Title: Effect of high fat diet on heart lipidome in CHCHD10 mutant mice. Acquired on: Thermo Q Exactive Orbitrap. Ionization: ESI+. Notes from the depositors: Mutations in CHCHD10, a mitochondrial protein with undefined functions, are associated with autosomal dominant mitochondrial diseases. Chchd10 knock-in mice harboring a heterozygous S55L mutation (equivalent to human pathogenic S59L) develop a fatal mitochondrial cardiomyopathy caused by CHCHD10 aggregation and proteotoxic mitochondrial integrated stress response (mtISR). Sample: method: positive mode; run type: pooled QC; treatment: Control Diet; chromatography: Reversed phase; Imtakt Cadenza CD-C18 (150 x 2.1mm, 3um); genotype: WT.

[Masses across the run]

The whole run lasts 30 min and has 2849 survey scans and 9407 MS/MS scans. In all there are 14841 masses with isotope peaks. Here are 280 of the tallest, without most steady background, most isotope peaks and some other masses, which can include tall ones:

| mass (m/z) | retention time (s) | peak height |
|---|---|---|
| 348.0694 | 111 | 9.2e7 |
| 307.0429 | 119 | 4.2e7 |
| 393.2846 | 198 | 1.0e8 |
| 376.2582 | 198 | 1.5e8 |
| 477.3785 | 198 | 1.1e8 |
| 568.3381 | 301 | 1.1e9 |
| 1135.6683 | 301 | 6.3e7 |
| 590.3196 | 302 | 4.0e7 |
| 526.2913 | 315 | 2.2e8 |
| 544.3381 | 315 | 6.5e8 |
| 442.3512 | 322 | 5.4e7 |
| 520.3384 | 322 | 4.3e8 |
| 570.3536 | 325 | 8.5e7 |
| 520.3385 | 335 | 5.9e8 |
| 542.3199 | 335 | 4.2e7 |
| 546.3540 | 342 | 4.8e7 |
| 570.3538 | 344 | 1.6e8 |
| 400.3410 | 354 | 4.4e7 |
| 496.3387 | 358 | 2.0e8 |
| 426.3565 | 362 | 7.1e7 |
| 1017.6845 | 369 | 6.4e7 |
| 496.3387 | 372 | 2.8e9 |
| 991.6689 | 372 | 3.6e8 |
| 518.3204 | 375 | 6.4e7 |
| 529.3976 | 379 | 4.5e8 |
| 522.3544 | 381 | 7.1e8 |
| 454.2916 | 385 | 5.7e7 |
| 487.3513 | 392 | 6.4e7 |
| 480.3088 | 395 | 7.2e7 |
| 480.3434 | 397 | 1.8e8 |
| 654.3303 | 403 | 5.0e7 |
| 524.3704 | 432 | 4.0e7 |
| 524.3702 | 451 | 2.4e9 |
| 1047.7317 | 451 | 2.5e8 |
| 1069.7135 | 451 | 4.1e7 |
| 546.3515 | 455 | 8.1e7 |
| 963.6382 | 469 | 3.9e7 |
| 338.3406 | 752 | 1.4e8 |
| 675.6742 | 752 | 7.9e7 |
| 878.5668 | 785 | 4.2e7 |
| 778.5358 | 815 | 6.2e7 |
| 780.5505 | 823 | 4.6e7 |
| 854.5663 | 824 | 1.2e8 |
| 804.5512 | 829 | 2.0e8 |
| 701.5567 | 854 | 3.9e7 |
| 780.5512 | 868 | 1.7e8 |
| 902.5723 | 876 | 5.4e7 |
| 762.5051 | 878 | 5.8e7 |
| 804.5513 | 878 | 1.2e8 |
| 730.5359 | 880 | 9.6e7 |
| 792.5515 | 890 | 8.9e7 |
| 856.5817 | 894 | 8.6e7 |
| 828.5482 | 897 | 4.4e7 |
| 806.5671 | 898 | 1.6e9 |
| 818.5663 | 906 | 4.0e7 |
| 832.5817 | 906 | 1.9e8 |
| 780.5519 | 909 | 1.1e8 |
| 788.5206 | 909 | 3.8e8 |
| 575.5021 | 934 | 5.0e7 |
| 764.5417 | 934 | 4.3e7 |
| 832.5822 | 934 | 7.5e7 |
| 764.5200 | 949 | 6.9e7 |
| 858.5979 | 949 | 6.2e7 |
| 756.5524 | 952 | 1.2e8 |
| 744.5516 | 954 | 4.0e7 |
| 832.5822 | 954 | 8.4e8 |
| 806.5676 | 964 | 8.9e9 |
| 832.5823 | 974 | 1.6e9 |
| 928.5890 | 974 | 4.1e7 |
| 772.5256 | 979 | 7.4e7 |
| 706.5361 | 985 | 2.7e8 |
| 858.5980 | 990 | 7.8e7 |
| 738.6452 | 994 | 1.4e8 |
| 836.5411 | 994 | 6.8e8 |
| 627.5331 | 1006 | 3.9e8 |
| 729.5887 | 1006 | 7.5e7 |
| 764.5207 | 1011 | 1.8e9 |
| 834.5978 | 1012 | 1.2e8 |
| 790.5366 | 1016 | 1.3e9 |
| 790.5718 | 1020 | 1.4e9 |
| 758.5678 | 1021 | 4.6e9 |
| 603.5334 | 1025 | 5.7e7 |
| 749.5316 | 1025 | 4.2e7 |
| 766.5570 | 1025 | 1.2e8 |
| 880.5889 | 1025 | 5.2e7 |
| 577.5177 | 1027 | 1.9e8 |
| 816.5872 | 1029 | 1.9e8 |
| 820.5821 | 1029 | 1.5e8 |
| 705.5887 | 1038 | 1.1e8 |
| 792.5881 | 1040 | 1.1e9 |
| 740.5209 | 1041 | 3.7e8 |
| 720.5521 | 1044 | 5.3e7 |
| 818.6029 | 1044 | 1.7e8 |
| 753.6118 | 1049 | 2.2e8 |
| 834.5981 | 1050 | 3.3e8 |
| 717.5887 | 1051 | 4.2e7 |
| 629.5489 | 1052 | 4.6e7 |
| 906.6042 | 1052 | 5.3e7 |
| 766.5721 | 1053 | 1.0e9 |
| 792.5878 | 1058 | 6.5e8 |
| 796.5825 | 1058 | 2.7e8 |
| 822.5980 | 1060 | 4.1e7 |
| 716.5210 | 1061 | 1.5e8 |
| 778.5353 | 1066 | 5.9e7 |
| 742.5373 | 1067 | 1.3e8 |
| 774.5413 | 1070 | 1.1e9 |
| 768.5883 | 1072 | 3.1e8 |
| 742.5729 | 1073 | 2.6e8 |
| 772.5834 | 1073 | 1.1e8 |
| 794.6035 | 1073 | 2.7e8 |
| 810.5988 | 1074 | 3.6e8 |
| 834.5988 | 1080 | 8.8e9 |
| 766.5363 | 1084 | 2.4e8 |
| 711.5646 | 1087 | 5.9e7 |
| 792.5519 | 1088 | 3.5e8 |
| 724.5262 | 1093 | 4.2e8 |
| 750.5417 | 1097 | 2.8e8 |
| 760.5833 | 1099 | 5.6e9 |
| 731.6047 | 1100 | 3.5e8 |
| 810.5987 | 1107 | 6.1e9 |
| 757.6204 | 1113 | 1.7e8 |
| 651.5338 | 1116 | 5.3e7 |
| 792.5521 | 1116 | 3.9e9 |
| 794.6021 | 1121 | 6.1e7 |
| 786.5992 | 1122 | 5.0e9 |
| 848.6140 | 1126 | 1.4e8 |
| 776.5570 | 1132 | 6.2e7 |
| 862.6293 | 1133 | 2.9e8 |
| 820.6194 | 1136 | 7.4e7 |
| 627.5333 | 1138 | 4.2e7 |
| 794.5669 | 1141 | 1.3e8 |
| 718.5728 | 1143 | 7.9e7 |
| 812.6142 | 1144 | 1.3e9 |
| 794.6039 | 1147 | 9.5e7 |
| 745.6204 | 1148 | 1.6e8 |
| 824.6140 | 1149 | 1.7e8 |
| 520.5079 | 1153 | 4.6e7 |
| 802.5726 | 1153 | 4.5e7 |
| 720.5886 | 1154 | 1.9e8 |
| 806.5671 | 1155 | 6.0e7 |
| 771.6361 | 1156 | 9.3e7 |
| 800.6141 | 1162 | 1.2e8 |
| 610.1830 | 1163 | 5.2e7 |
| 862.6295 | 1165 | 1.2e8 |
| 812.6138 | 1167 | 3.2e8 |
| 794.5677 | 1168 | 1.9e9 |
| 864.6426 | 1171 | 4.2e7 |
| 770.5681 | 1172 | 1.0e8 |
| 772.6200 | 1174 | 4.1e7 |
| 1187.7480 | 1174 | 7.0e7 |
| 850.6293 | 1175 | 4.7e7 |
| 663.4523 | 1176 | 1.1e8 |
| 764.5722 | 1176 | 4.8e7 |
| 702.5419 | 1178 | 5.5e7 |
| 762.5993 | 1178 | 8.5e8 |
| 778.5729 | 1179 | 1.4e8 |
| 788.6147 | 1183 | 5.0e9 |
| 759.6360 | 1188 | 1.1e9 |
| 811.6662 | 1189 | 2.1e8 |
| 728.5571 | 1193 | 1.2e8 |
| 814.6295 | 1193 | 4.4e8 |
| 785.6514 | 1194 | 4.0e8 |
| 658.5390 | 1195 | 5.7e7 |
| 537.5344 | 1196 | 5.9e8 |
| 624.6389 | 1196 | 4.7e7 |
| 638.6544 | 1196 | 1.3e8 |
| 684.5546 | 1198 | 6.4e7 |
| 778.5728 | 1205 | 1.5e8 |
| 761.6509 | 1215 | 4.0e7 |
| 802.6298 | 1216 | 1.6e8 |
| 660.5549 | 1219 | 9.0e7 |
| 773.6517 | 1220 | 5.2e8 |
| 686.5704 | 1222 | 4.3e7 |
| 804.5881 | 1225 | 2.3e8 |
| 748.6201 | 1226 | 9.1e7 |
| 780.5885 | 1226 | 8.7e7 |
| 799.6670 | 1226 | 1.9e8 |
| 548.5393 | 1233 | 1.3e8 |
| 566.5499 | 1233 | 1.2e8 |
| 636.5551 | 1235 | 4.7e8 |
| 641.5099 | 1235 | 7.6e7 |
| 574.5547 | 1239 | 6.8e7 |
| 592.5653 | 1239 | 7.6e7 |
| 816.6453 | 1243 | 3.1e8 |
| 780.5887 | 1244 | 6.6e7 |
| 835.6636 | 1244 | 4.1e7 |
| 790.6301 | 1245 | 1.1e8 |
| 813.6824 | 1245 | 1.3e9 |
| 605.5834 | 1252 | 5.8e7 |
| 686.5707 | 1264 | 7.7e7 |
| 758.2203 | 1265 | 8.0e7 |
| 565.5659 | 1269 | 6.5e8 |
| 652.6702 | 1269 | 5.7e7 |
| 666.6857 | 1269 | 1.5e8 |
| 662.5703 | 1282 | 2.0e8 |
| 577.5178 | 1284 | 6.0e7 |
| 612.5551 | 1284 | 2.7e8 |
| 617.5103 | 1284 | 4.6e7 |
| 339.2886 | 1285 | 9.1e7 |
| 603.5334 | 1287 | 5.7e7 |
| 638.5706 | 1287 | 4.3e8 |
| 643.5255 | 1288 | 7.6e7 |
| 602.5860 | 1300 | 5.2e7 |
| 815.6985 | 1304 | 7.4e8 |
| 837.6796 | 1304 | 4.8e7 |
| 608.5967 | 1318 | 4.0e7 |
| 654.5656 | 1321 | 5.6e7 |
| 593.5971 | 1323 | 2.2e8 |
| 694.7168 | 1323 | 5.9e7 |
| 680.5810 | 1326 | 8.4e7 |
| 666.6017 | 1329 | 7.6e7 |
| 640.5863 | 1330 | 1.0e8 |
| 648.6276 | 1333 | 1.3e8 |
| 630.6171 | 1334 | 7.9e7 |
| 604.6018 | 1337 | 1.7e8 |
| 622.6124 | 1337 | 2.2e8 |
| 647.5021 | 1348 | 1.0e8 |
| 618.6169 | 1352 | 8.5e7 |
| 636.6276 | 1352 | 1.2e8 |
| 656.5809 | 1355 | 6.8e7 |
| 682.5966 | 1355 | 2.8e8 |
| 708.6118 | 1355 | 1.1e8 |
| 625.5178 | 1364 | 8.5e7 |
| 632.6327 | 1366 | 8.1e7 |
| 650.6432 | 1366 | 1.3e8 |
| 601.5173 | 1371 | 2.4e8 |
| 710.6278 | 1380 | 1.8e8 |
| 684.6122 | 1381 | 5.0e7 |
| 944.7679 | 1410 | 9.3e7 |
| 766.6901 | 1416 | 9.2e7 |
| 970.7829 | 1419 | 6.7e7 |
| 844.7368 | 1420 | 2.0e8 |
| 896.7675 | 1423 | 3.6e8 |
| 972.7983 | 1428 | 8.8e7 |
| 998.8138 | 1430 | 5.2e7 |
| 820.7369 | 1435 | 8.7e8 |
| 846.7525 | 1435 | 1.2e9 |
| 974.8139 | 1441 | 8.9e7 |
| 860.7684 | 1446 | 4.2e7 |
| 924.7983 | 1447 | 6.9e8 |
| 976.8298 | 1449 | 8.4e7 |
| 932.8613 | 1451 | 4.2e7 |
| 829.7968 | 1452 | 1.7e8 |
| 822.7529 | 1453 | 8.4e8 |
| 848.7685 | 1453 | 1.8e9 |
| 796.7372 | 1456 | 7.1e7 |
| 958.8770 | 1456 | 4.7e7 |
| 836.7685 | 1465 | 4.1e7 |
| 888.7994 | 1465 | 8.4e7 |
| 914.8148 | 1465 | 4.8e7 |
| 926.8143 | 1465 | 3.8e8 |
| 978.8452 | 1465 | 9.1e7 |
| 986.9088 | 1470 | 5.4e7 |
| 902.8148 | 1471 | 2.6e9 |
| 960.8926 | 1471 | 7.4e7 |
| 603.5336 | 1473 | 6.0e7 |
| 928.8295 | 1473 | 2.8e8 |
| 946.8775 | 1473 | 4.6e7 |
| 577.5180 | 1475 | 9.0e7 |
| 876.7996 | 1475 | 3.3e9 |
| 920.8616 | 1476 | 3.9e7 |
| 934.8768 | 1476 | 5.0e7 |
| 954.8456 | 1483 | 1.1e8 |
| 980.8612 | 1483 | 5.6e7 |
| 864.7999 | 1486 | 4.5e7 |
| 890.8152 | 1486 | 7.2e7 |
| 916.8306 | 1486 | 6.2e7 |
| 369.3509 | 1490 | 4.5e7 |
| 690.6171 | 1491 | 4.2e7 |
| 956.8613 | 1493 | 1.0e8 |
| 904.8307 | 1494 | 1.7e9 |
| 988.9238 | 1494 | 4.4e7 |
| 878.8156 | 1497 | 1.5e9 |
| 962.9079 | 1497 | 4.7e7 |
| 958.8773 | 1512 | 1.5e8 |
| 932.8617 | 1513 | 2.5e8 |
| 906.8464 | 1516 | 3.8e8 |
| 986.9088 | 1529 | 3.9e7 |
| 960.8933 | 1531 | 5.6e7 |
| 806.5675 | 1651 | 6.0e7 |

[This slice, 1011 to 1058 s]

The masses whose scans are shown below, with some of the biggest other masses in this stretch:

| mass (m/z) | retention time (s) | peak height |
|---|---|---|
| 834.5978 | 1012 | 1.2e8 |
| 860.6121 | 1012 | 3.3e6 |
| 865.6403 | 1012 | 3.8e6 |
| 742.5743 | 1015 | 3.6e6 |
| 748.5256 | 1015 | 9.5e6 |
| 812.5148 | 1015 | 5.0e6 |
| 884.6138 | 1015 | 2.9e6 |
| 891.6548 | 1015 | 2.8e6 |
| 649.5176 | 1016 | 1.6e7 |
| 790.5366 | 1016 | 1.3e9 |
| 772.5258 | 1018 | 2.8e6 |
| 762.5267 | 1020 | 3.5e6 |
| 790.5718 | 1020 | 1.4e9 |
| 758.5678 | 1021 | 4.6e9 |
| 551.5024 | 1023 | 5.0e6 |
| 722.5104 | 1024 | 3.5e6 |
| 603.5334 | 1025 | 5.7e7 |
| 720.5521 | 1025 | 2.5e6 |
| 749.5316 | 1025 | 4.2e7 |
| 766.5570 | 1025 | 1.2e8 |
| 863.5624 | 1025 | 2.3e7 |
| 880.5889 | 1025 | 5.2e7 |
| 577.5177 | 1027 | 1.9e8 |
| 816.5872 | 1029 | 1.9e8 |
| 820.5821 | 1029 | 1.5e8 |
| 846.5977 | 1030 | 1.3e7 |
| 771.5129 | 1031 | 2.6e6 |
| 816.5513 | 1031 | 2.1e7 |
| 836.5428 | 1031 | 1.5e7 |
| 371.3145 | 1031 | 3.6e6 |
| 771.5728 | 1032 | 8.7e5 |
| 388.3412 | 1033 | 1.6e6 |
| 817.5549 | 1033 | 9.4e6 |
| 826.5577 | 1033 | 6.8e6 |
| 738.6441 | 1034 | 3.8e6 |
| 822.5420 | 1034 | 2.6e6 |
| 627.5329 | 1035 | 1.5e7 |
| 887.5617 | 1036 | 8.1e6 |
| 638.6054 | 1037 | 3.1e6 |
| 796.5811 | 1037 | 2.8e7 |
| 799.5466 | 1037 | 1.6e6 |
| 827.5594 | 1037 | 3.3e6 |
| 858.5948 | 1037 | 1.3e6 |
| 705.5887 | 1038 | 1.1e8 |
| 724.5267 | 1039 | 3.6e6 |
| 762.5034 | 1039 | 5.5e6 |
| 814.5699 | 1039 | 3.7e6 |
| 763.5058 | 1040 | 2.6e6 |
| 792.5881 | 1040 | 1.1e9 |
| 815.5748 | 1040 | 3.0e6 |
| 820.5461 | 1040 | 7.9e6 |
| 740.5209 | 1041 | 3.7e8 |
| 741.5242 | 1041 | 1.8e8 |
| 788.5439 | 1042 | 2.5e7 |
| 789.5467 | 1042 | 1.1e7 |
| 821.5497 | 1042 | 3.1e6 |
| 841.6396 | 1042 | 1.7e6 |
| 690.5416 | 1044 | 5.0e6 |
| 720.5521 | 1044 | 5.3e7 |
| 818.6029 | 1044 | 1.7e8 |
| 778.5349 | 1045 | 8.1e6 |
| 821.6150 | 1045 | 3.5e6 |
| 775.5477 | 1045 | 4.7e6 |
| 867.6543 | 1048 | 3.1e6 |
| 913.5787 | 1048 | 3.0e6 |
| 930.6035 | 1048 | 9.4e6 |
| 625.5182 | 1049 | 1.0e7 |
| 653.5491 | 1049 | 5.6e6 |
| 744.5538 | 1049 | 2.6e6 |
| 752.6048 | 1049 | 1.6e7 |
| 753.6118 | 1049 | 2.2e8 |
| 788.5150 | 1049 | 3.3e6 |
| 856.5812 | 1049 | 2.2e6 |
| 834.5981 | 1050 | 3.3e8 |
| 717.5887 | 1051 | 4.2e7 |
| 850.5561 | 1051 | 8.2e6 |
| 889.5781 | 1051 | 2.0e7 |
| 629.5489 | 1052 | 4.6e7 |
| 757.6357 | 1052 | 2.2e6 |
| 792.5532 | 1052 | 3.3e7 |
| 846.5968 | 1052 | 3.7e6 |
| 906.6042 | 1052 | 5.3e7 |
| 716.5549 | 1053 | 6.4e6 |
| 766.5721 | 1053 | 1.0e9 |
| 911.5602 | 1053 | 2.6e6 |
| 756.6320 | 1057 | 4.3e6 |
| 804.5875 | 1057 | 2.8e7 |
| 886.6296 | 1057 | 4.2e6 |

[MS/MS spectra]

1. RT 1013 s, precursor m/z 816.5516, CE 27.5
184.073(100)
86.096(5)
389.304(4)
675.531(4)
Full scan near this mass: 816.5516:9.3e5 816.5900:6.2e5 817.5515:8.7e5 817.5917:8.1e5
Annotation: The ion is C47H79NO8P+. Class: Glycerophospholipids. This scan alone may not settle the call.
Fragment ions: m/z 389.304 C25H41O3+; m/z 86.096 C5H12N+

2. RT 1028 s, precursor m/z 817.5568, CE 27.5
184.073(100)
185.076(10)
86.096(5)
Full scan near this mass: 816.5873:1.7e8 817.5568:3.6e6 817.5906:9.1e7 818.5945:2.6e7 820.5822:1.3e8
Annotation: Tentative composition C47H79NO8P+. The spectrum may be mixed.

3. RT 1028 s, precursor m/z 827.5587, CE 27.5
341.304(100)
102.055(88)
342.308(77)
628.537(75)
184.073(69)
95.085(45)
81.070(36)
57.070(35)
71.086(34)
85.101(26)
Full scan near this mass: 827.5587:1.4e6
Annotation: Likely the lipid PS 39:4 (C45H80NO10P, [M+H]+). What was isolated is the M+1 isotope of that ion.

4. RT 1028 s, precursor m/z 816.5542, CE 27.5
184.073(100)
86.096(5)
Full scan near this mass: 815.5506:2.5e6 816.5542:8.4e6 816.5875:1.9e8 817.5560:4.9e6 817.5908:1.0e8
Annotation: Tentative composition C47H79NO8P+.
Fragment ions: m/z 86.096 C5H12N+

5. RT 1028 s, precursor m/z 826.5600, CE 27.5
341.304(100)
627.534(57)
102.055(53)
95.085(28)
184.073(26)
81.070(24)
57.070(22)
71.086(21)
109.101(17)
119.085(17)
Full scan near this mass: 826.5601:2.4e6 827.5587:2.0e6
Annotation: Ion C45H81NO10P+, likely [M+H]+ of C45H80NO10P; structure open.
Fragment ions: m/z 627.534 C41H71O4+; m/z 341.304 C21H41O3+; m/z 119.085 C9H11+; m/z 109.101 C8H13+; m/z 102.055 C4H8NO2+; m/z 95.085 C7H11+; m/z 81.070 C6H9+; m/z 71.086 C5H11+; m/z 57.070 C4H9+

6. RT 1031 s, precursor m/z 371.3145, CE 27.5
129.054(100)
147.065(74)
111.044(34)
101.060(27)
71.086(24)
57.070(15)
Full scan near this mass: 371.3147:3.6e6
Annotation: Di(2-ethylhexyl) adipate, C22H42O4, [M+H]+, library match (level 2). SMILES CCCCC(CC)COC(=O)CCCCC(=O)OCC(CC)CCCC.
Fragment ions: m/z 147.065 C6H11O4+; m/z 129.054 C6H9O3+; m/z 111.044 C6H7O2+; m/z 101.060 C5H9O2+; m/z 71.086 C5H11+; m/z 57.070 C4H9+

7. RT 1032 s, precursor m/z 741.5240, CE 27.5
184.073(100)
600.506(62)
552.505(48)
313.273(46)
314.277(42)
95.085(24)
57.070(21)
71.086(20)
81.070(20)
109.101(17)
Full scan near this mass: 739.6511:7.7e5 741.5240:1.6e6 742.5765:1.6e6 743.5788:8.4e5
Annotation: The ion is C41H75NO8P+. Class: Glycerophospholipids. What was isolated is the M+1 isotope of that ion.

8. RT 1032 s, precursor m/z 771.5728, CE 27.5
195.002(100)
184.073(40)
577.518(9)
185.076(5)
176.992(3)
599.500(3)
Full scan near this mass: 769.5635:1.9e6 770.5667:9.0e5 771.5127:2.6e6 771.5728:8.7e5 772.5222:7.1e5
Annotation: Tentative composition C43H81NO8P+. What was isolated is the M+1 isotope of that ion. The spectrum may be mixed.

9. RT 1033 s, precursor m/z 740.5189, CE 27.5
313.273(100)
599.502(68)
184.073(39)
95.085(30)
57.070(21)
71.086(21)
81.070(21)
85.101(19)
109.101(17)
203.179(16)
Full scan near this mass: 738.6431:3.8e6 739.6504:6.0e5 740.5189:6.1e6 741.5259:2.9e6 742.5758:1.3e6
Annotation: The ion is C41H75NO8P+. Class: Glycerophospholipids.
Fragment ions: m/z 599.502 C39H67O4+; m/z 313.273 C19H37O3+; m/z 203.179 C15H23+; m/z 109.101 C8H13+; m/z 95.085 C7H11+; m/z 85.101 C6H13+; m/z 81.070 C6H9+; m/z 71.086 C5H11+; m/z 57.070 C4H9+

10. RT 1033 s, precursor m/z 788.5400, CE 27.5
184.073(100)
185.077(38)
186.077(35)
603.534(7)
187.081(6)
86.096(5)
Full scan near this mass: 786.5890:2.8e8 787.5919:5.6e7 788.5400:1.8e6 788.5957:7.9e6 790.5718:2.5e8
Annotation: The ion is C40H80NNaO10P+. Another ion of the same compound would help confirm this.
Fragment ions: m/z 86.096 C5H12N+

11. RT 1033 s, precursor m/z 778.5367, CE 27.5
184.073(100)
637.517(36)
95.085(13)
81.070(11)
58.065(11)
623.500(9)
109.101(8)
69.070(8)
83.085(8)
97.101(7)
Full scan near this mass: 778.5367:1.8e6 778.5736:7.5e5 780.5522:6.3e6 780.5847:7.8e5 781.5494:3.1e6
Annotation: The ion is C44H77NO8P+. Class: Glycerophospholipids.
Fragment ions: m/z 623.500 C34H72O7P+; m/z 109.101 C8H13+; m/z 97.101 C7H13+; m/z 95.085 C7H11+; m/z 83.085 C6H11+; m/z 81.070 C6H9+; m/z 69.070 C5H9+; m/z 58.065 C3H8N+

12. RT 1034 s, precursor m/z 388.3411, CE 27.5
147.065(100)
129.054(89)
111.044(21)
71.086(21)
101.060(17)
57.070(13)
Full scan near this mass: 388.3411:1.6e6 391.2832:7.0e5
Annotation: The ion is C22H46NO4+. Class: Fatty Acyls.
Fragment ions: m/z 147.065 C6H11O4+; m/z 129.054 C6H9O3+; m/z 111.044 C6H7O2+; m/z 101.060 C5H9O2+; m/z 71.086 C5H11+; m/z 57.070 C4H9+

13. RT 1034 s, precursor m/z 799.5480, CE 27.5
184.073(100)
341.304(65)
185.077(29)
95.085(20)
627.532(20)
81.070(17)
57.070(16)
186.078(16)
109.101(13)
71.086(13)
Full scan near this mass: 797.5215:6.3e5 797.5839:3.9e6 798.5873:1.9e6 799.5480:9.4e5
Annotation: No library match. No confident formula. Fragments with one fitting formula: 109.101 C8H13+, 95.085 C7H11+, 81.070 C6H9+, 71.086 C5H11+, 57.070 C4H9+.

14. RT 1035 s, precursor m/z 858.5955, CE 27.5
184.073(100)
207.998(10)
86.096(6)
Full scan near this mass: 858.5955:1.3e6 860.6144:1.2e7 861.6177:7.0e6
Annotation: Ion C50H85NO8P+, likely [M+H]+ of C50H84NO8P; structure open. Class: Glycerophospholipids.
Fragment ions: m/z 86.096 C5H12N+

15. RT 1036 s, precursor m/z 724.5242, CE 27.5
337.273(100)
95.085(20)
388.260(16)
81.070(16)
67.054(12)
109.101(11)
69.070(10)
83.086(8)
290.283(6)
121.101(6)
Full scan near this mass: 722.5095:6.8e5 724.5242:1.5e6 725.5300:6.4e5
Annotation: Likely the lipid PE O-36:5 (C41H74NO7P, [M+H]+).
Fragment ions: m/z 388.260 C20H39NO4P+; m/z 337.273 C21H37O3+; m/z 290.283 C20H36N+; m/z 121.101 C9H13+; m/z 109.101 C8H13+; m/z 95.085 C7H11+; m/z 83.086 C6H11+; m/z 81.070 C6H9+; m/z 69.070 C5H9+; m/z 67.054 C5H7+

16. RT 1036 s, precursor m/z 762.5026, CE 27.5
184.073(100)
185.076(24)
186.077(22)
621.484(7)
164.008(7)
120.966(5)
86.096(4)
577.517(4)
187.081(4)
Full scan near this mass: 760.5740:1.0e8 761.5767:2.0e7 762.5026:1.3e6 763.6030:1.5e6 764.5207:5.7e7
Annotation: Tentative composition C41H74NNaO8P+. Class: Glycerophospholipids. The spectrum may be mixed.
Fragment ions: m/z 621.484 C39H66NaO4+; m/z 164.008 C2H8NNaO4P+; m/z 86.096 C5H12N+

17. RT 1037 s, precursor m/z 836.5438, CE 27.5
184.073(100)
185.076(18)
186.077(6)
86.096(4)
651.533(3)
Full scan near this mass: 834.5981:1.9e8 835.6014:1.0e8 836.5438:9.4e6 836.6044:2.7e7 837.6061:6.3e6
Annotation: Ion C46H79NO10P+, likely [M+H]+ of C46H78NO10P; structure open. Class: Glycerophospholipids.
Fragment ions: m/z 86.096 C5H12N+

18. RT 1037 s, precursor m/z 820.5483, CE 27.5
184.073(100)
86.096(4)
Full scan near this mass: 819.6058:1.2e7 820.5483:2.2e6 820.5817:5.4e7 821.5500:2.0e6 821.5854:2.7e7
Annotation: Likely the lipid PC 38:7;O (C46H78NO9P, [M+H]+). The spectrum may be mixed.
Fragment ions: m/z 86.096 C5H12N+

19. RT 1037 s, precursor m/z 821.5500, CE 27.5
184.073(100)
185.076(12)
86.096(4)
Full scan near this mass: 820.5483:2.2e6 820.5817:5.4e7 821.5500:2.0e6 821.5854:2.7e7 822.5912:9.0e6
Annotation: Likely the lipid PC 38:7;O (C46H78NO9P, [M+H]+). What was isolated is the M+1 isotope of that ion. The spectrum may be mixed.

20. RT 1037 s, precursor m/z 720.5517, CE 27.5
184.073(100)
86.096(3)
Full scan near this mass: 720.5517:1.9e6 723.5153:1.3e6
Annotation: The ion is C39H79NO8P+. Class: Glycerophospholipids.

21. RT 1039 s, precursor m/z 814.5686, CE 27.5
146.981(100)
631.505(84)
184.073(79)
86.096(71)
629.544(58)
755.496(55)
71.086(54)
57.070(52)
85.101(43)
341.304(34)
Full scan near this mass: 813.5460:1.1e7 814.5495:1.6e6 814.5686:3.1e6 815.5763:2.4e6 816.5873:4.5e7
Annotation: Likely the lipid PC O-38:6 (C46H82NO7P, [M+Na]+). Another ion of the same compound would help confirm this.
Fragment ions: m/z 755.496 C43H73NaO7P+; m/z 341.304 C21H41O3+; m/z 146.981 C2H5NaO4P+; m/z 86.096 C5H12N+; m/z 85.101 C6H13+; m/z 71.086 C5H11+; m/z 57.070 C4H9+

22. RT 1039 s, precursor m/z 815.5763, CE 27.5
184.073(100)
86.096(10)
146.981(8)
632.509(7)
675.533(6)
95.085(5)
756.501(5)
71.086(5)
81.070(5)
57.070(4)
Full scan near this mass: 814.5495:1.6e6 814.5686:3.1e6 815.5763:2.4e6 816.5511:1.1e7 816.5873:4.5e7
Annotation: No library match. No confident formula. Fragments with one fitting formula: 95.085 C7H11+, 86.096 C5H12N+, 71.086 C5H11+.

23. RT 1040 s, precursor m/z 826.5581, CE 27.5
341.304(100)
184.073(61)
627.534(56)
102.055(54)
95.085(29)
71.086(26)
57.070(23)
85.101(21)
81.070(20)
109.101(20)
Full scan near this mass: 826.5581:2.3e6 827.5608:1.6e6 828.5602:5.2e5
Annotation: Ion C45H81NO10P+, likely [M+H]+ of C45H80NO10P; structure open. Class: Glycerophospholipids.
Fragment ions: m/z 627.534 C41H71O4+; m/z 341.304 C21H41O3+; m/z 109.101 C8H13+; m/z 102.055 C4H8NO2+; m/z 95.085 C7H11+; m/z 85.101 C6H13+; m/z 81.070 C6H9+; m/z 71.086 C5H11+; m/z 57.070 C4H9+

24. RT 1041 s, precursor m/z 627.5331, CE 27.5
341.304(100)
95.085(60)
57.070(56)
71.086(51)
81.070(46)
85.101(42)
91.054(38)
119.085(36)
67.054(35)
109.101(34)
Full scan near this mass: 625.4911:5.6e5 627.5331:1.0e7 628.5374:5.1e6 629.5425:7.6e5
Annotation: Tentative composition C41H71O4+.
Fragment ions: m/z 341.304 C21H41O3+; m/z 119.085 C9H11+; m/z 109.101 C8H13+; m/z 95.085 C7H11+; m/z 91.054 C7H7+; m/z 85.101 C6H13+; m/z 81.070 C6H9+; m/z 71.086 C5H11+; m/z 67.054 C5H7+; m/z 57.070 C4H9+

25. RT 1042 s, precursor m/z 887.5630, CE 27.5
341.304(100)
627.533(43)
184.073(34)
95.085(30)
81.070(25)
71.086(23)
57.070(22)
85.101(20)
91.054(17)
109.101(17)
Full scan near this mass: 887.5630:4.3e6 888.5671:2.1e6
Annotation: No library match. No confident formula. Fragments with one fitting formula: 109.101 C8H13+, 95.085 C7H11+, 91.054 C7H7+, 85.101 C6H13+, 81.070 C6H9+, 71.086 C5H11+, 57.070 C4H9+. Possible markers: 91.054 (benzyl or tropylium).

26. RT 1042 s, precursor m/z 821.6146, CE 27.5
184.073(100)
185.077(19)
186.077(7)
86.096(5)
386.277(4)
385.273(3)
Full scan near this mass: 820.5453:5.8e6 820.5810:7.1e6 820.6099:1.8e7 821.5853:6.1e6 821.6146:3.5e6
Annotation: Tentative composition C47H86N2O7P+. Another ion of the same compound would help confirm this. The spectrum may be mixed.
Fragment ions: m/z 86.096 C5H12N+

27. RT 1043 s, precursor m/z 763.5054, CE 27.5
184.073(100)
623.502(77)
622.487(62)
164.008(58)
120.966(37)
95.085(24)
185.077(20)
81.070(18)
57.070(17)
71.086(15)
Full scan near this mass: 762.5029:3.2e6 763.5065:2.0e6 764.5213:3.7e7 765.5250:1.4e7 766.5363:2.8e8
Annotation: Tentative composition C41H74NNaO8P+. What was isolated is the M+1 isotope of that ion.

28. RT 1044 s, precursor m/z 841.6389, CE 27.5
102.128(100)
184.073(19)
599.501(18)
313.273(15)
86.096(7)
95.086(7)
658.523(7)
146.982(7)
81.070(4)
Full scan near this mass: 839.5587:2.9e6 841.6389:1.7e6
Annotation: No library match. No confident formula. Fragments with one fitting formula: 102.128 C6H16N+, 95.086 C7H11+, 86.096 C5H12N+.

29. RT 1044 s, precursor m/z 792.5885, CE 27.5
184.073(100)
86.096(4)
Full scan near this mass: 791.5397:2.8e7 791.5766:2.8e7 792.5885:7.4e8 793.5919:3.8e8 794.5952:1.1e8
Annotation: Appears at about the same time as scan 21, and together they fit one molecule, C46H82NO7P, as [M+Na]+ there and [M+H]+ here. Likely the lipid PC O-38:6 (C46H82NO7P, [M+H]+).
Fragment ions: m/z 86.096 C5H12N+

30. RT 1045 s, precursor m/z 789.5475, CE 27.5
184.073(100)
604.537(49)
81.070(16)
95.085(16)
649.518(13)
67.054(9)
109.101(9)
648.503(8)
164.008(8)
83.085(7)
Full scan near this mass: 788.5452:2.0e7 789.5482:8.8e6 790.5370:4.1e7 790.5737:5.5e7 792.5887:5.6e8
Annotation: Likely the lipid PS 36:2 (C42H78NO10P, [M+H]+). What was isolated is the M+1 isotope of that ion.

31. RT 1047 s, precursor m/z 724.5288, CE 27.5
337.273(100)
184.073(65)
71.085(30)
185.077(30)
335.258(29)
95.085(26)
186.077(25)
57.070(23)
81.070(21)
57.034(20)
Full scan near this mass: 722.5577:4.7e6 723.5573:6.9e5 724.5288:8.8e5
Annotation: Tentative composition C41H75NO7P+. Class: Glycerophospholipids. This scan alone may not settle the call.
Fragment ions: m/z 337.273 C21H37O3+; m/z 335.258 C21H35O3+; m/z 95.085 C7H11+; m/z 81.070 C6H9+; m/z 71.085 C5H11+; m/z 57.070 C4H9+; m/z 57.034 C3H5O+

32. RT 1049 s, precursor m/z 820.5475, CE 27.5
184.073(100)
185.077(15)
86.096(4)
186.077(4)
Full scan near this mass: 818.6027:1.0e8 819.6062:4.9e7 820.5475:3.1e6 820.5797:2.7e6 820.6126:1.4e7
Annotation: Likely the lipid PC 38:7;O (C46H78NO9P, [M+H]+). The spectrum may be mixed.
Fragment ions: m/z 86.096 C5H12N+

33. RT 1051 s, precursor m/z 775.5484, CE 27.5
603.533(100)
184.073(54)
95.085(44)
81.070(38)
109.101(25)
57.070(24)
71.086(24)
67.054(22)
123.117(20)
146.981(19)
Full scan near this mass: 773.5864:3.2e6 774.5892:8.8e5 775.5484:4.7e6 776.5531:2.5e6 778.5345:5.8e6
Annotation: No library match. No confident formula. Fragments with one fitting formula: 123.117 C9H15+, 109.101 C8H13+, 95.085 C7H11+, 81.070 C6H9+, 71.086 C5H11+, 67.054 C5H7+, 57.070 C4H9+.

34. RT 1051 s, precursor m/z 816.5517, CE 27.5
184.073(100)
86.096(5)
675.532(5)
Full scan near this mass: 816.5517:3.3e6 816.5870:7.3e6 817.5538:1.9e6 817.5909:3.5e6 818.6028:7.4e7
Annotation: Tentative composition C45H80NNaO8P+. Another ion of the same compound would help confirm this. The spectrum may be mixed.
Fragment ions: m/z 86.096 C5H12N+

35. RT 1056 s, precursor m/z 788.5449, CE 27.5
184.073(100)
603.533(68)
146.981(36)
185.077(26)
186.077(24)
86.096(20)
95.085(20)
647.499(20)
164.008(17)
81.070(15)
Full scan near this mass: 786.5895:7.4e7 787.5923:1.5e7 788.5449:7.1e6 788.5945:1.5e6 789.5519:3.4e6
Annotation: Ion C42H79NO10P+, likely [M+H]+ of C42H78NO10P; structure open. Class: Glycerophospholipids. This scan alone may not settle the call.
Fragment ions: m/z 647.499 C36H72O7P+; m/z 603.533 C39H71O4+; m/z 95.085 C7H11+; m/z 86.096 C5H12N+; m/z 81.070 C6H9+

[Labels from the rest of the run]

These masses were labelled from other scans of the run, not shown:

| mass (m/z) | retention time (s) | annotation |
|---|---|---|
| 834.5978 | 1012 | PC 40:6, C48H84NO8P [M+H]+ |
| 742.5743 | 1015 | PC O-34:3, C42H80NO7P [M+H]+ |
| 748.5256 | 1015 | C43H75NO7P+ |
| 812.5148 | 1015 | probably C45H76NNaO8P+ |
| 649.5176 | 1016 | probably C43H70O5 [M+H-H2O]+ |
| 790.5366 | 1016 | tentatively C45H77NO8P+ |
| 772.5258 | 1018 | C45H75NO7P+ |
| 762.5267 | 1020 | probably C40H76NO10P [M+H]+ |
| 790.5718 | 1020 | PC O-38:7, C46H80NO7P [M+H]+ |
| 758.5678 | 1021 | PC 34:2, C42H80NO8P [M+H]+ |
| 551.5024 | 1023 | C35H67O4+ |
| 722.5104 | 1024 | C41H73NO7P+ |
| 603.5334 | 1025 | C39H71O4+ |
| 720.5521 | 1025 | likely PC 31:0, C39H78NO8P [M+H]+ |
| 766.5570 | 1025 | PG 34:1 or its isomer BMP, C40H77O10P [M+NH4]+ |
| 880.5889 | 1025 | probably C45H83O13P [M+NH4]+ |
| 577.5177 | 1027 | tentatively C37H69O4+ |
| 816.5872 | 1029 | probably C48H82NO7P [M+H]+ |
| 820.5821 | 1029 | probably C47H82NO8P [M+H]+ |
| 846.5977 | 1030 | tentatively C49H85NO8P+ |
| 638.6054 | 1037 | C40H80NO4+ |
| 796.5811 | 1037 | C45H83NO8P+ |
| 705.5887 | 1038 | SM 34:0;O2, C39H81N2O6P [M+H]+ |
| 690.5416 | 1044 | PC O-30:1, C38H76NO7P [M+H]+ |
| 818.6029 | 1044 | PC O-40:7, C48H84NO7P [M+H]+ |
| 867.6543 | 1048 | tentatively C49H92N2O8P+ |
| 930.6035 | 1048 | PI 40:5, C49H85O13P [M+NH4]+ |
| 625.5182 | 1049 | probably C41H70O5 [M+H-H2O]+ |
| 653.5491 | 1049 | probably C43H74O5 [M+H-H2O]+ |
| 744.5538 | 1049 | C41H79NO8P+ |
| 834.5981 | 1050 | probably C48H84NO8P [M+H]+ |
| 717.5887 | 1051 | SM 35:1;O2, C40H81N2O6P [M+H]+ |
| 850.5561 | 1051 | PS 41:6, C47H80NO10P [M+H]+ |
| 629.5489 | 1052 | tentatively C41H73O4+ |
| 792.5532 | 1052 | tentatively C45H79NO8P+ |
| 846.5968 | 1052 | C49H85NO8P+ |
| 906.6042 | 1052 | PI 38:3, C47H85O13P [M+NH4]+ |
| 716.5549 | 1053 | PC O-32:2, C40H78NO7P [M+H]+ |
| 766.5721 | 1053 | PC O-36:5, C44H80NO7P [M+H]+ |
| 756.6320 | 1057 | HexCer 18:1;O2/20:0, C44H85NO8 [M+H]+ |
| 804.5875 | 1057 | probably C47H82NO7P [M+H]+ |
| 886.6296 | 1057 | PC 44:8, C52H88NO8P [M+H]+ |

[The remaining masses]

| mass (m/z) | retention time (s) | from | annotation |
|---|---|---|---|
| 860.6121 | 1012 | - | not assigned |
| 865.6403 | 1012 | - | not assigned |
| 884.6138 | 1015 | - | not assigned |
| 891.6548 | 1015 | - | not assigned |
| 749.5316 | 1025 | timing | probably [M+H]+ of the molecule that gives 766.5570 (PG 34:1 or its isomer BMP) |
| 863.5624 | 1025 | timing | probably [M+H]+ of the molecule that gives 880.5889 (C45H83O13P) |
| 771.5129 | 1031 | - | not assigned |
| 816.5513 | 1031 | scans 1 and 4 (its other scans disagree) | probably C47H79NO8P+ |
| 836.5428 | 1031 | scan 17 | probably C46H78NO10P [M+H]+ |
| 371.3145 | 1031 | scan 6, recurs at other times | putatively Di(2-ethylhexyl) adipate, C22H42O4 [M+H]+, usually a lab contaminant (perhaps background, or a peak's tail) |
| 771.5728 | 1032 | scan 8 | perhaps an isotope peak of C43H81NO8P+ |
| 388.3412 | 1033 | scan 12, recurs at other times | C22H46NO4+ (perhaps background, or a peak's tail) |
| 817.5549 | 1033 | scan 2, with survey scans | probably an isotope peak of 816.5513 |
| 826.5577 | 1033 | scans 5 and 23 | probably C45H80NO10P [M+H]+ |
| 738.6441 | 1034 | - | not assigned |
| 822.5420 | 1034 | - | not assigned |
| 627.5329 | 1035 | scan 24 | tentatively C41H71O4+ |
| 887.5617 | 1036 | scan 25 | not assigned |
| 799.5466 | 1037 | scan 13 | not assigned |
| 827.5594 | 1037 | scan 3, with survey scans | probably an isotope peak of 826.5577 |
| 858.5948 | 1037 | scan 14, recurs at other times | probably C50H84NO8P [M+H]+ (perhaps background, or a peak's tail) |
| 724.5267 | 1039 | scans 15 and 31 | likely PE O-36:5, C41H74NO7P [M+H]+ |
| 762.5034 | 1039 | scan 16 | tentatively C41H74NNaO8P+ (the spectrum may be mixed) |
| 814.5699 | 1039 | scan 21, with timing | probably [M+Na]+ of the molecule that gives 792.5881 (likely PC O-38:6) |
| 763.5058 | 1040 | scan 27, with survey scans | probably an isotope peak of 762.5034 |
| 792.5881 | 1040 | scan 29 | likely PC O-38:6, C46H82NO7P [M+H]+ |
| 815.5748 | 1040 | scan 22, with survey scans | probably an isotope peak of 814.5699 |
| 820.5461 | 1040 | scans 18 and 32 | likely PC 38:7;O, C46H78NO9P [M+H]+ (the spectrum may be mixed) |
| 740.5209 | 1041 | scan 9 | C41H75NO8P+ |
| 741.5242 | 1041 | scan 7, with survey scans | probably an isotope peak of 740.5209 |
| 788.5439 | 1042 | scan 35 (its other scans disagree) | probably C42H78NO10P [M+H]+ |
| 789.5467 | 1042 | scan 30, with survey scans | probably an isotope peak of 788.5439 |
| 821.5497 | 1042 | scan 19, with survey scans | probably an isotope peak of 820.5461 |
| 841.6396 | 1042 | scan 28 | not assigned |
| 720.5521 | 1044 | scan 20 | C39H79NO8P+ |
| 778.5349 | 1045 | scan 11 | C44H77NO8P+ |
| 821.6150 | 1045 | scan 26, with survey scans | probably an isotope peak of 818.6029, and not the ion that its scan alone suggests |
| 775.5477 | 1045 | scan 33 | not assigned |
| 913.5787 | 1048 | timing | probably [M+H]+ of the molecule that gives 930.6035 (PI 40:5) |
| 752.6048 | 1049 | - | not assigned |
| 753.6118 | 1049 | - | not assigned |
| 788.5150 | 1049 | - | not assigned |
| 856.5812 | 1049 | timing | probably [M+Na]+ of the molecule that gives 834.5981 (C48H84NO8P) |
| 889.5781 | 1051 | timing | probably [M+H]+ of the molecule that gives 906.6042 (PI 38:3) |
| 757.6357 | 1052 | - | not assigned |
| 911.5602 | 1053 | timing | probably [M+Na]+ of the molecule that gives 906.6042 (PI 38:3) |

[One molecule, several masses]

- At 1025 s, 2 masses probably come from one molecule, PG 34:1 or its isomer BMP (C40H77O10P): 766.5570 [M+NH4]+ and 749.5316 [M+H]+.
- At 1025 s, 2 masses probably come from one molecule, C45H83O13P: 880.5889 [M+NH4]+ and 863.5624 [M+H]+.
- At 1040 s, 2 masses probably come from one molecule, likely PC O-38:6 (C46H82NO7P): 792.5881 [M+H]+ and 814.5699 [M+Na]+.
- At 1048 s, 2 masses probably come from one molecule, PI 40:5 (C49H85O13P): 930.6035 [M+NH4]+ and 913.5787 [M+H]+.
- At 1050 s, 2 masses probably come from one molecule, C48H84NO8P: 834.5981 [M+H]+ and 856.5812 [M+Na]+.
- At 1052 s, 3 masses probably come from one molecule, PI 38:3 (C47H85O13P): 906.6042 [M+NH4]+, 889.5781 [M+H]+ and 911.5602 [M+Na]+.